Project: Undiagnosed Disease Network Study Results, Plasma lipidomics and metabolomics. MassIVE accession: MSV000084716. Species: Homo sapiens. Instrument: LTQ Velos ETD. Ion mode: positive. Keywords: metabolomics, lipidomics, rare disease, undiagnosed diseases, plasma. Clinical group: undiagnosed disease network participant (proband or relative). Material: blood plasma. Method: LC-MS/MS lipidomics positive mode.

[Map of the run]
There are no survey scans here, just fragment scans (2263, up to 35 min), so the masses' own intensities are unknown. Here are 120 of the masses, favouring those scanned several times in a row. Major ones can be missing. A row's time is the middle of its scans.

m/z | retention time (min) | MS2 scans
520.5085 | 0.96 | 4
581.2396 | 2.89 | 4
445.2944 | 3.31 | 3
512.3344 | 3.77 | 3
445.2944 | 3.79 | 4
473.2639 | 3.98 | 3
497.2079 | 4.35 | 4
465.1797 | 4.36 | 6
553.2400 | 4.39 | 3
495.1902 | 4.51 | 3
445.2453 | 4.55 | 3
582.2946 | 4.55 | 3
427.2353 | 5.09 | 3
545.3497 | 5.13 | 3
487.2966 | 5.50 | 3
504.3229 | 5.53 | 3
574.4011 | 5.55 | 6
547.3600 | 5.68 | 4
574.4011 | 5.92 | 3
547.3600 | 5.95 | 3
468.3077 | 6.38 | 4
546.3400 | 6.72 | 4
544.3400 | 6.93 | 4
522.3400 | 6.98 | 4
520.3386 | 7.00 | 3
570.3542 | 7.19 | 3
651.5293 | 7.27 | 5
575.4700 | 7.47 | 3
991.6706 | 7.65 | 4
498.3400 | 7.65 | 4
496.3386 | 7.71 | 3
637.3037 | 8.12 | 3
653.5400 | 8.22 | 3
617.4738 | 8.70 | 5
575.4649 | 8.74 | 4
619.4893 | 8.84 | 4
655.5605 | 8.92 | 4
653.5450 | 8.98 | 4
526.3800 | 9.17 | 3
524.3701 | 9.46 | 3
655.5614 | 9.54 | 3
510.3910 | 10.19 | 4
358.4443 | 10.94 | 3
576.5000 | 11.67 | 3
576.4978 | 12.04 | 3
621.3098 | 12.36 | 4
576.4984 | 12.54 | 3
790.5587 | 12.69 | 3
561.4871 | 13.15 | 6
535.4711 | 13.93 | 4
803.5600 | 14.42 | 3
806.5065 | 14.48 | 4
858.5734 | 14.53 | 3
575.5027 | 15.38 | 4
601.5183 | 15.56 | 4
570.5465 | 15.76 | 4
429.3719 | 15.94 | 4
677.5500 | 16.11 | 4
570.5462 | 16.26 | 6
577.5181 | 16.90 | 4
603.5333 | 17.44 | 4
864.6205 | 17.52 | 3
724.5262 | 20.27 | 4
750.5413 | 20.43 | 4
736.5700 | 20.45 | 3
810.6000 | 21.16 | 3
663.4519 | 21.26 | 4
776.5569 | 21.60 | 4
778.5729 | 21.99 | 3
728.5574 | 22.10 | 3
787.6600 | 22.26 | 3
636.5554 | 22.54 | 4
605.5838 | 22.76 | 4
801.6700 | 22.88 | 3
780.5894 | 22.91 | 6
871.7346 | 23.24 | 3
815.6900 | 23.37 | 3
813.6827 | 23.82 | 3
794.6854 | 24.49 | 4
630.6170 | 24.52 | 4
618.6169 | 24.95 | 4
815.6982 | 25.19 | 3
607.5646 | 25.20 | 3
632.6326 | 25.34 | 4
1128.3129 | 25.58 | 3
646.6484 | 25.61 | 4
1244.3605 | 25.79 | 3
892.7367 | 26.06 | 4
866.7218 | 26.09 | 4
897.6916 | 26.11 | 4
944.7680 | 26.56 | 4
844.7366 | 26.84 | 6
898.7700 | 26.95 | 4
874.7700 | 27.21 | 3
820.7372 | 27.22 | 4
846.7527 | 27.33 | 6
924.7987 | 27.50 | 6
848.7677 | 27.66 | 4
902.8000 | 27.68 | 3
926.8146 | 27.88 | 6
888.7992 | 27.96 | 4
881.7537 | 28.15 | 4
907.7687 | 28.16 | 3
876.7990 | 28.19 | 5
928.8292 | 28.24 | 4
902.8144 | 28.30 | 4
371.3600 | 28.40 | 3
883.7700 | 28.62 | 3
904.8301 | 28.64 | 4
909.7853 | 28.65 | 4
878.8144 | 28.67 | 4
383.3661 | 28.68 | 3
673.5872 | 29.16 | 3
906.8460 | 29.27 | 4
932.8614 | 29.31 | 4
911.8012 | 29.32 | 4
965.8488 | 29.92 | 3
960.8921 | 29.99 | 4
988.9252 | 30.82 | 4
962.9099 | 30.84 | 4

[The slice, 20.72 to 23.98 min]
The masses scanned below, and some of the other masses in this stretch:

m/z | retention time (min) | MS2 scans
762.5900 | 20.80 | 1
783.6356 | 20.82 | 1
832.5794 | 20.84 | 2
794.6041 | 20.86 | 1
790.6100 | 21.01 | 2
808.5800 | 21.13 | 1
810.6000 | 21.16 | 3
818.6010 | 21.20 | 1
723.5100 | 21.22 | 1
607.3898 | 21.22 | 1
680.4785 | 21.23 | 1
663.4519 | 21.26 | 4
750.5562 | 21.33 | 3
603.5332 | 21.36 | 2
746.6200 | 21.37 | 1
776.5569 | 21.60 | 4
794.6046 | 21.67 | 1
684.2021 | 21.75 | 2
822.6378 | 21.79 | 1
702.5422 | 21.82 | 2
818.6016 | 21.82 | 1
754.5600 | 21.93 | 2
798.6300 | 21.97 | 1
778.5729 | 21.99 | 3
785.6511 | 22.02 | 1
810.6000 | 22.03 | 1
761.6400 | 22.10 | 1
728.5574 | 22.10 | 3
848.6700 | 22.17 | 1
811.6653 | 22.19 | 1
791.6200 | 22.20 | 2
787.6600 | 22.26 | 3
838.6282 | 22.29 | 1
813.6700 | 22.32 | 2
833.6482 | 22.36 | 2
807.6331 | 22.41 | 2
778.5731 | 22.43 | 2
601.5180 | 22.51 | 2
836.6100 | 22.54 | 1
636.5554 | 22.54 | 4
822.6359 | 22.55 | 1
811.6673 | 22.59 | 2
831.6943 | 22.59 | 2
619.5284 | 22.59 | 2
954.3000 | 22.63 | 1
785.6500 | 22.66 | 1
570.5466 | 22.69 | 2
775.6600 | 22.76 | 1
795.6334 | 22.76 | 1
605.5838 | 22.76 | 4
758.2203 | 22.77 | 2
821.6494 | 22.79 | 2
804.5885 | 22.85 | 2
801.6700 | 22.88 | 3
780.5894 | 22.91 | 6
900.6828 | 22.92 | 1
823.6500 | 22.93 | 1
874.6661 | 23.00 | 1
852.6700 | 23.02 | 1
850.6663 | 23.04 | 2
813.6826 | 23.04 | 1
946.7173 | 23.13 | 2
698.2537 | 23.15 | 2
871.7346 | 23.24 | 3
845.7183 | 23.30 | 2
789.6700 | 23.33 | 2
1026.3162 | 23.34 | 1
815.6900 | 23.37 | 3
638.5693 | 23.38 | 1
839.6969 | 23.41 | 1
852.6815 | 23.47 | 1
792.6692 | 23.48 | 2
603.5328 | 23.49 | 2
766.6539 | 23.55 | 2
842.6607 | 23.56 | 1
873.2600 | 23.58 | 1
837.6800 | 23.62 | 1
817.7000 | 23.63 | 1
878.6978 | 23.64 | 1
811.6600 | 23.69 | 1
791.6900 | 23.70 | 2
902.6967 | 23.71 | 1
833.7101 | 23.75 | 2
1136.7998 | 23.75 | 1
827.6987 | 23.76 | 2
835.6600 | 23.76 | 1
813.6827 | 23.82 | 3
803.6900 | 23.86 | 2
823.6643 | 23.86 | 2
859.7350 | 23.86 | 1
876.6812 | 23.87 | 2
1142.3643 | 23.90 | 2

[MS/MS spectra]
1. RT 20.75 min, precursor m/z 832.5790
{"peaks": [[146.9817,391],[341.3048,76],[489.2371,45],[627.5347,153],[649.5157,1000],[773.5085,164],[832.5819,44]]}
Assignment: Tentatively the lipid PC 38:4 (C46H84NO8P, [M+Na]+). (p = 0.50).
Annotated peaks:
  832.5819: C46H84NNaO8P+ (precursor)
  773.5085: C43H75NaO8P+ loss of C3H9N
  627.5347: C41H71O4+
  489.2371: C25H39NaO6P+
  341.3048: C21H41O3+
  146.9817: C2H5NaO4P+

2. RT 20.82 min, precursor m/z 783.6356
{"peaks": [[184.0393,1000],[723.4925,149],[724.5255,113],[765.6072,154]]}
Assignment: Likely the lipid SM 40:3;O2 (C45H87N2O6P, [M+H]+). This scan alone may not settle the call. (p = 0.80).
Annotated peaks:
  184.0393: C11H6NO2+

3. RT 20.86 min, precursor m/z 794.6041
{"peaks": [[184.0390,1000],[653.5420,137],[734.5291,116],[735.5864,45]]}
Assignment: Ion C46H85NO7P+, likely [M+H]+ of C46H84NO7P; structure open. This scan alone may not settle the call. (p = 0.72).
Annotated peaks:
  184.0390: C11H6NO2+

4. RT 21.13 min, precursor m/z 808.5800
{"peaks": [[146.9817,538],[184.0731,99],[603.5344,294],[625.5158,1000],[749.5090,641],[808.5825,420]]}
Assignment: Best ion formula, uncertain: C44H84NNaO8P+. (p = 0.64).
Annotated peaks:
  808.5825: C44H84NNaO8P+ (precursor)
  749.5090: C41H75NaO8P+ loss of C3H9N
  603.5344: C39H71O4+
  146.9817: C2H5NaO4P+

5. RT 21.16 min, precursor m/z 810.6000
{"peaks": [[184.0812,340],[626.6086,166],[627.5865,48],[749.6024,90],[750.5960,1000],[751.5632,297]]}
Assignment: Best ion formula, uncertain: C46H85NO8P+.

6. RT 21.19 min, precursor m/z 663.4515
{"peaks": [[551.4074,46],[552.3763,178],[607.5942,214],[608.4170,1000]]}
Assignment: The ion is C42H64O4P+. This scan alone may not settle the call.

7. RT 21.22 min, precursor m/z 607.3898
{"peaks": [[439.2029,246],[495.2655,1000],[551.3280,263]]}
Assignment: Ion C38H56O4P+, likely [M+H]+ of C38H55O4P; structure open. (p = 0.88).
Possible structures for C38H55O4P [M+H]+ (probability):
  CC(C)(C)c1ccc(OP(=O)(Oc2ccc(C(C)(C)C)cc2C(C)(C)C)Oc2ccc(C(C)(C)C)cc2C(C)(C)C)cc1 (in silico), p=0.16
  (2-tert-butylphenyl) bis(2,4-ditert-butylphenyl) phosphate, CC(C)(C)c1ccc(OP(=O)(Oc2ccccc2C(C)(C)C)Oc2ccc(C(C)(C)C)cc2C(C)(C)C)c(C(C)(C)C)c1, p=0.04
  other, p=0.80
Annotated peaks:
  551.3280: C34H48O4P+ loss of C4H8
  495.2655: C30H40O4P+ loss of C8H16
  439.2029: C26H32O4P+ loss of C12H24

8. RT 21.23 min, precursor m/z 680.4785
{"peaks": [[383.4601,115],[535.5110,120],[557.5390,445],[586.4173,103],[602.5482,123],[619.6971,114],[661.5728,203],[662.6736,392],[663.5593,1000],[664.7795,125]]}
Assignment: Best ion formula, uncertain: C42H67NO4P+. Another ion of the same compound would help confirm this. Some main peaks are unassigned, so the spectrum may be mixed.

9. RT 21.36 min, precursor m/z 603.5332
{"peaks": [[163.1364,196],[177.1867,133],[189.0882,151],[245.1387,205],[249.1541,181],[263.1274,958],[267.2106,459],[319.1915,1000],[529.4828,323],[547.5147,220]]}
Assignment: The ion is C39H71O4+. This scan alone may not settle the call.

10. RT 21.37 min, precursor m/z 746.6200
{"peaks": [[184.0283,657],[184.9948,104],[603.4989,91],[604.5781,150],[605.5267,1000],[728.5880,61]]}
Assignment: Best ion formula, uncertain: C42H86N2O6P+. What was isolated is the M+1 isotope of that ion. (p = 0.59)

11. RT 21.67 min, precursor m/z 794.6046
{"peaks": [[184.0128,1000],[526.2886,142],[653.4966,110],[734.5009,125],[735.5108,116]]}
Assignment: Best ion formula, uncertain: C46H85NO7P+. This scan alone may not settle the call. (p = 0.80)

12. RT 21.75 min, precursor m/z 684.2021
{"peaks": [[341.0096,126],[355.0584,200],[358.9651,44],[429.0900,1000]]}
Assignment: Reads as siloxane background ion. This scan alone may not settle the call. (p = 0.93)

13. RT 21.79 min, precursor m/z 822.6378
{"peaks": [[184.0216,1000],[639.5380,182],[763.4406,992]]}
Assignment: Best ion formula, uncertain: C48H89NO7P+. This scan alone may not settle the call. Some main peaks are unassigned, so the spectrum may be mixed.

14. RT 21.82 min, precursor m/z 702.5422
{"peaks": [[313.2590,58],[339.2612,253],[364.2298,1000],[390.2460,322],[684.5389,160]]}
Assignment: Best ion formula, uncertain: C39H77NO7P+. This scan alone may not settle the call.

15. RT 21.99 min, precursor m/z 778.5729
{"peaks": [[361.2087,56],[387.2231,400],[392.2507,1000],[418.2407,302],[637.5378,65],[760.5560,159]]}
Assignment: Best ion formula, uncertain: C45H81NO7P+. This scan alone may not settle the call. (p = 0.70)

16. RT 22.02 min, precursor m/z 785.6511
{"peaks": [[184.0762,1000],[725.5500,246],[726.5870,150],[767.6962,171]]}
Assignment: Likely the lipid SM 40:2;O2 (C45H89N2O6P, [M+H]+). (p = 0.84).
Annotated peaks:
  184.0762: C12H10NO+

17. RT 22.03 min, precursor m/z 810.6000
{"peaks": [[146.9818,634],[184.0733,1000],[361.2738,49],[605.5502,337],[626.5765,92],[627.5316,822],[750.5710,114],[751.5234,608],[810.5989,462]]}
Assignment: Best ion formula, uncertain: C44H86NNaO8P+. This scan alone may not settle the call. (p = 0.87).
Annotated peaks:
  810.5989: C44H86NNaO8P+ (precursor)
  751.5234: C41H77NaO8P+ loss of C3H9N
  627.5316: C39H72NaO4+ loss of C5H14NO4P
  605.5502: C39H73O4+
  361.2738: C23H37O3+
  146.9818: C2H5NaO4P+

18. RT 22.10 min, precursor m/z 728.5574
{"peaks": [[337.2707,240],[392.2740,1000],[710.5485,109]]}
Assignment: The ion is C41H79NO7P+. This scan alone may not settle the call.

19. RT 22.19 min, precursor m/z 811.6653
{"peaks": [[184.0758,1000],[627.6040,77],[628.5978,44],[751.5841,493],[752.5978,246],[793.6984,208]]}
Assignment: Tentatively the lipid SM 42:3;O2 (C47H91N2O6P, [M+H]+). This scan alone may not settle the call. (p = 0.60).
Annotated peaks:
  751.5841: C44H82NO6P+•
  184.0758: C12H10NO+

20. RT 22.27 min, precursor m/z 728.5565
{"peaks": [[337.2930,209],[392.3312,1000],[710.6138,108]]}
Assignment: Best ion formula, uncertain: C41H79NO7P+. (p = 0.70).
Annotated peaks:
  392.3312: C28H42N+

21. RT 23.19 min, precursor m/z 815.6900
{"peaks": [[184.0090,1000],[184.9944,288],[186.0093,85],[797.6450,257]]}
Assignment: Best ion formula, uncertain: C47H94N2O6P+. What was isolated is the M+2 isotope of that ion.

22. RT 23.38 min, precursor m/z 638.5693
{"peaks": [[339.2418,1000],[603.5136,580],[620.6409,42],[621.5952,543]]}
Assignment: Best ion formula, uncertain: C39H76NO5+. This scan alone may not settle the call. Some main peaks are unassigned, so the spectrum may be mixed.

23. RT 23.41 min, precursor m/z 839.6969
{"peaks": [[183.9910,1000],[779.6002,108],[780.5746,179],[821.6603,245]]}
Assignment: Likely the lipid SM 44:3;O2 (C49H95N2O6P, [M+H]+). This scan alone may not settle the call. (p = 0.74).
Annotated peaks:
  183.9910: C7H5O4P+•

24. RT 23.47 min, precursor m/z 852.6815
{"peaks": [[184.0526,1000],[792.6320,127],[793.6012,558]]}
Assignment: Tentatively the lipid PC O-42:4 (C50H94NO7P, [M+H]+). This scan alone may not settle the call. (p = 0.69)

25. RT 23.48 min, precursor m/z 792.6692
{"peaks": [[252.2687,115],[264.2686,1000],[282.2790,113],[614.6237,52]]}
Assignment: Likely the lipid HexCer 42:2;O2 (C48H91NO8, [M+H-H2O]+). (p = 0.82).
Annotated peaks:
  614.6237: C42H80NO+ loss of C6H10O6
  282.2790: C18H36NO+
  264.2686: C18H34N+
  252.2687: C17H34N+

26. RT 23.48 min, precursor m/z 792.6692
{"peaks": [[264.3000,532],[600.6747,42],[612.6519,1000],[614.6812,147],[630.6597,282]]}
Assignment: The ion is C48H90NO7+. This scan alone may not settle the call.

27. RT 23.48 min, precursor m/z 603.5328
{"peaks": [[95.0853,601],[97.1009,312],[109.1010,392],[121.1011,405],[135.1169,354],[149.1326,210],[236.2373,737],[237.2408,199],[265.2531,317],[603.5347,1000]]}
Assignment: The ion is C39H71O4+. (p = 0.94).
Annotated peaks:
  603.5347: C39H71O4+ (precursor)
  265.2531: C18H33O+
  149.1326: C11H17+
  135.1169: C10H15+
  121.1011: C9H13+
  109.1010: C8H13+
  97.1009: C7H13+
  95.0853: C7H11+

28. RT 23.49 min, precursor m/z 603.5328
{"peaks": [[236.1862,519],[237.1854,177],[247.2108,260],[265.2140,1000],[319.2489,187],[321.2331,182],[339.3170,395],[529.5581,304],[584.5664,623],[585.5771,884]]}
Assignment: The ion is C39H71O4+. This scan alone may not settle the call. Some main peaks are unassigned, so the spectrum may be mixed.

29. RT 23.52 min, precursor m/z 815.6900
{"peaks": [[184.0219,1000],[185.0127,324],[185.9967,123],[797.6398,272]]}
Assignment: Best ion formula, uncertain: C47H94N2O6P+. What was isolated is the M+2 isotope of that ion.

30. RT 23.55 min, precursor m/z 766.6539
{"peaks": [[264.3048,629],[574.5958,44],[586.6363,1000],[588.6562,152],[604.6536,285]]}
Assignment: The ion is C46H88NO7+. This scan alone may not settle the call.

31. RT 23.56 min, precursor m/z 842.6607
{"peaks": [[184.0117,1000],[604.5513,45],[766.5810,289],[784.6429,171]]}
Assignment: The ion is C48H93NO8P+. This scan alone may not settle the call.

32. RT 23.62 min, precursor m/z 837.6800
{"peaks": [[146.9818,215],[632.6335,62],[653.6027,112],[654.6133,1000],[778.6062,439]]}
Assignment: Likely the lipid SM 42:1;O2 (C47H95N2O6P, [M+Na]+). (p = 0.87).
Annotated peaks:
  778.6062: C44H86NNaO6P+ loss of C3H9N
  654.6133: C42H81NNaO2+ loss of C5H14NO4P
  632.6335: C42H82NO2+
  146.9818: C2H5NaO4P+

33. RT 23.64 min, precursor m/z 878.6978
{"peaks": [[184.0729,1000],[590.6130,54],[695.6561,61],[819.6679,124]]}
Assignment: Lipid: PC O-44:5 (C52H96NO7P, [M+H]+).
Annotated peaks:
  184.0729: C5H15NO4P+

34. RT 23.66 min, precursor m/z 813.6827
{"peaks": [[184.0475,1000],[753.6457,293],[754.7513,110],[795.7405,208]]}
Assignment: Best ion formula, uncertain: C47H94N2O6P+. This scan alone may not settle the call.

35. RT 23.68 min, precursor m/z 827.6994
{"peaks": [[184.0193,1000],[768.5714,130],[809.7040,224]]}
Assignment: Best ion formula, uncertain: C48H96N2O6P+. This scan alone may not settle the call.

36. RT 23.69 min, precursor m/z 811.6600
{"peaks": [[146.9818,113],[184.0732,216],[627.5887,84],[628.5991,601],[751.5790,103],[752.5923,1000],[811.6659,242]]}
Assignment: Likely the lipid SM 40:0;O2 (C45H93N2O6P, [M+Na]+). (p = 0.77).
Annotated peaks:
  811.6659: C45H93N2NaO6P+ (precursor)
  752.5923: C42H84NNaO6P+ loss of C3H9N
  628.5991: C40H79NNaO2+ loss of C5H14NO4P
  146.9818: C2H5NaO4P+

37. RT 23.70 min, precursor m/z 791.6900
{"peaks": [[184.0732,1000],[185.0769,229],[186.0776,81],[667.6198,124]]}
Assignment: Tentatively the lipid SM 40:0;O2 (C45H93N2O6P, [M+H]+). What was isolated is the M+2 isotope of that ion. (p = 0.56)

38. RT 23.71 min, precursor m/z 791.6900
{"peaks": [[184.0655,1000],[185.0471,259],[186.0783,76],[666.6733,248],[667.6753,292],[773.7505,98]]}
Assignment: Tentatively the lipid SM 40:0;O2 (C45H93N2O6P, [M+H]+). What was isolated is the M+2 isotope of that ion. (p = 0.53)

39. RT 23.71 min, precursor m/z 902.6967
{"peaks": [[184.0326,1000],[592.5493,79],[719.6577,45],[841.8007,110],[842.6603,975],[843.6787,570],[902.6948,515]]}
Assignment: Best ion formula, uncertain: C54H97NO7P+. This scan alone may not settle the call.

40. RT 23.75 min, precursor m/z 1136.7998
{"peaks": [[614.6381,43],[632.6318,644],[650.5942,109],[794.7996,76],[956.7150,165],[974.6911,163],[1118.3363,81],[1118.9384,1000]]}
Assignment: Best ion formula, uncertain: C60H114NO18+. This scan alone may not settle the call.

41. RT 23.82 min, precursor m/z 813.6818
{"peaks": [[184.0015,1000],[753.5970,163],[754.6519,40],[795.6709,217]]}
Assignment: Best ion formula, uncertain: C47H94N2O6P+. This scan alone may not settle the call.

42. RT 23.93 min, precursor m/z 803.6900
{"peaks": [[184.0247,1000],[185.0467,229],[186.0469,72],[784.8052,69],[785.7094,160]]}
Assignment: Best ion formula, uncertain: C46H94N2O6P+. What was isolated is the M+2 isotope of that ion.

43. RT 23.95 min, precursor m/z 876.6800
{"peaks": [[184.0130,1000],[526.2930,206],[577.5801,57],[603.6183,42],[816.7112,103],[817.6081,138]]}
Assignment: Tentatively the lipid PC O-44:6 (C52H94NO7P, [M+H]+). This scan alone may not settle the call. (p = 0.59).
Annotated peaks:
  817.6081: C49H86O7P+ loss of C3H9N
  526.2930: C27H45NO7P+

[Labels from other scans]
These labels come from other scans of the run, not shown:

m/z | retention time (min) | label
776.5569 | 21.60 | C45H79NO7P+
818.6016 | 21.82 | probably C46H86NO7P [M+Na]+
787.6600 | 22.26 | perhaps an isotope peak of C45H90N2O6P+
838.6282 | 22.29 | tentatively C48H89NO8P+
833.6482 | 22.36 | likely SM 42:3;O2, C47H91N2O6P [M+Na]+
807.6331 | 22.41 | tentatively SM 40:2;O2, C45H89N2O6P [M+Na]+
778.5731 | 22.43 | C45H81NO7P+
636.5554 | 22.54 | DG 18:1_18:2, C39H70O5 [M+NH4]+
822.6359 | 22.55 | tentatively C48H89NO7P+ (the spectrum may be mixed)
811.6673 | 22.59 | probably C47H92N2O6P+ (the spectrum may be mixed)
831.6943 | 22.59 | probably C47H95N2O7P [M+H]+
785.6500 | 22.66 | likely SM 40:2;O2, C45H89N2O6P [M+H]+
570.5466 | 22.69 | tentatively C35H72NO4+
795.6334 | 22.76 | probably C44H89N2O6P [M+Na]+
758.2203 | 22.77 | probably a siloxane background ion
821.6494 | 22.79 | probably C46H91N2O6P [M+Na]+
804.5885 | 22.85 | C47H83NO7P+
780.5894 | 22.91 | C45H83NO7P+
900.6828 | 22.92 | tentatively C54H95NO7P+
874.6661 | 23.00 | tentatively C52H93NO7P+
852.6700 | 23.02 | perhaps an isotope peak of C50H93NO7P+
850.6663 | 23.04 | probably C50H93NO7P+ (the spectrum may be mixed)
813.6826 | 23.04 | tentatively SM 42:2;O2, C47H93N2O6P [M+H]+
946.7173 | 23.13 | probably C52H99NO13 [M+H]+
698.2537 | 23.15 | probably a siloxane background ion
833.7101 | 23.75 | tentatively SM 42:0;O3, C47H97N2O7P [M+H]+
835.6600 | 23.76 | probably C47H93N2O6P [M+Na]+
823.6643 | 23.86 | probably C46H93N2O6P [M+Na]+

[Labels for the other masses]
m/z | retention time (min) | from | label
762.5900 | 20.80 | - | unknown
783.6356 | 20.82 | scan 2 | likely SM 40:3;O2, C45H87N2O6P [M+H]+
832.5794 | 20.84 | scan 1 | tentatively PC 38:4, C46H84NO8P [M+Na]+
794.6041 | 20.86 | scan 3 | probably C46H84NO7P [M+H]+
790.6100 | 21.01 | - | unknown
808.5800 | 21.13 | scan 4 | tentatively C44H84NNaO8P+
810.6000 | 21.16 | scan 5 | tentatively C46H85NO8P+
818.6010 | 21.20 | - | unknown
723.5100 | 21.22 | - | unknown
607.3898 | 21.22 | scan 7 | probably C38H55O4P [M+H]+
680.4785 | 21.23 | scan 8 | tentatively C42H67NO4P+ (the spectrum may be mixed)
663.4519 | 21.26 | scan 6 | probably C42H64O4P+
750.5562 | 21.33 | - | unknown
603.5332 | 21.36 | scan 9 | probably C39H71O4+
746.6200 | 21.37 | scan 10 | perhaps an isotope peak of C42H86N2O6P+
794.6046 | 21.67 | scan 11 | tentatively C46H85NO7P+
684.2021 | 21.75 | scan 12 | probably a siloxane background ion
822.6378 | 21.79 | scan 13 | tentatively C48H89NO7P+ (the spectrum may be mixed)
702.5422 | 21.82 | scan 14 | tentatively C39H77NO7P+
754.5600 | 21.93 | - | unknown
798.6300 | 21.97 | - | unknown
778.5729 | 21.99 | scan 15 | tentatively C45H81NO7P+
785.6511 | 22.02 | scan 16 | likely SM 40:2;O2, C45H89N2O6P [M+H]+
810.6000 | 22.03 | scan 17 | tentatively C44H86NNaO8P+
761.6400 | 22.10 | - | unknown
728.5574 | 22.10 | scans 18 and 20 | probably C41H79NO7P+
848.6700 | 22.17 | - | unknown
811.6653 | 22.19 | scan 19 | tentatively SM 42:3;O2, C47H91N2O6P [M+H]+
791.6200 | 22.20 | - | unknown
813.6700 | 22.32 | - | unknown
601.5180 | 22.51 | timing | probably [M+H-H2O]+ of the molecule that gives 636.5554 (DG 18:1_18:2)
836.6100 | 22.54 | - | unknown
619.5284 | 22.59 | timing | probably [M+H]+ of the molecule that gives 636.5554 (DG 18:1_18:2)
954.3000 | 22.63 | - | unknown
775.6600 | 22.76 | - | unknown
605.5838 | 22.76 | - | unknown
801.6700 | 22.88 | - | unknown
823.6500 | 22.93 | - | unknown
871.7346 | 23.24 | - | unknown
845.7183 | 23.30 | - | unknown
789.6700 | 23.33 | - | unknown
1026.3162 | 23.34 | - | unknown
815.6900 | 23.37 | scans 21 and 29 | perhaps an isotope peak of C47H94N2O6P+
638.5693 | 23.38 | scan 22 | tentatively C39H76NO5+ (the spectrum may be mixed)
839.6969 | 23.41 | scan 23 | likely SM 44:3;O2, C49H95N2O6P [M+H]+
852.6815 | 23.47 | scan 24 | tentatively PC O-42:4, C50H94NO7P [M+H]+
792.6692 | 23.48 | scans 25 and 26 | likely HexCer 42:2;O2, C48H91NO8 [M+H-H2O]+
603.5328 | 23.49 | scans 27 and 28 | C39H71O4+
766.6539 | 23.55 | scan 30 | probably C46H88NO7+
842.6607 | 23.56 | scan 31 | probably C48H93NO8P+
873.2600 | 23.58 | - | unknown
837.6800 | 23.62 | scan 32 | likely SM 42:1;O2, C47H95N2O6P [M+Na]+
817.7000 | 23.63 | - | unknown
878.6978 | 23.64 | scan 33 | PC O-44:5, C52H96NO7P [M+H]+
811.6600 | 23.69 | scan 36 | likely SM 40:0;O2, C45H93N2O6P [M+Na]+
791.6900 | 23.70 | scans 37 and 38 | perhaps an isotope peak of C45H94N2O6P+
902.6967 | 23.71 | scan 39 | tentatively C54H97NO7P+
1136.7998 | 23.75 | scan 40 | tentatively C60H114NO18+
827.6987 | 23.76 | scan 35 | tentatively C48H96N2O6P+
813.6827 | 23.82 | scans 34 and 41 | tentatively C47H94N2O6P+
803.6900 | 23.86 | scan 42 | perhaps an isotope peak of C46H94N2O6P+
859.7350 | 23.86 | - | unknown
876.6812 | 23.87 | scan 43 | tentatively PC O-44:6, C52H94NO7P [M+H]+
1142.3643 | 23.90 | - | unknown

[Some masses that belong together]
- At 22.54 min, 3 masses probably come from one molecule, DG 18:1_18:2 (C39H70O5): 636.5554 [M+NH4]+, 619.5284 [M+H]+ and 601.5180 [M+H-H2O]+.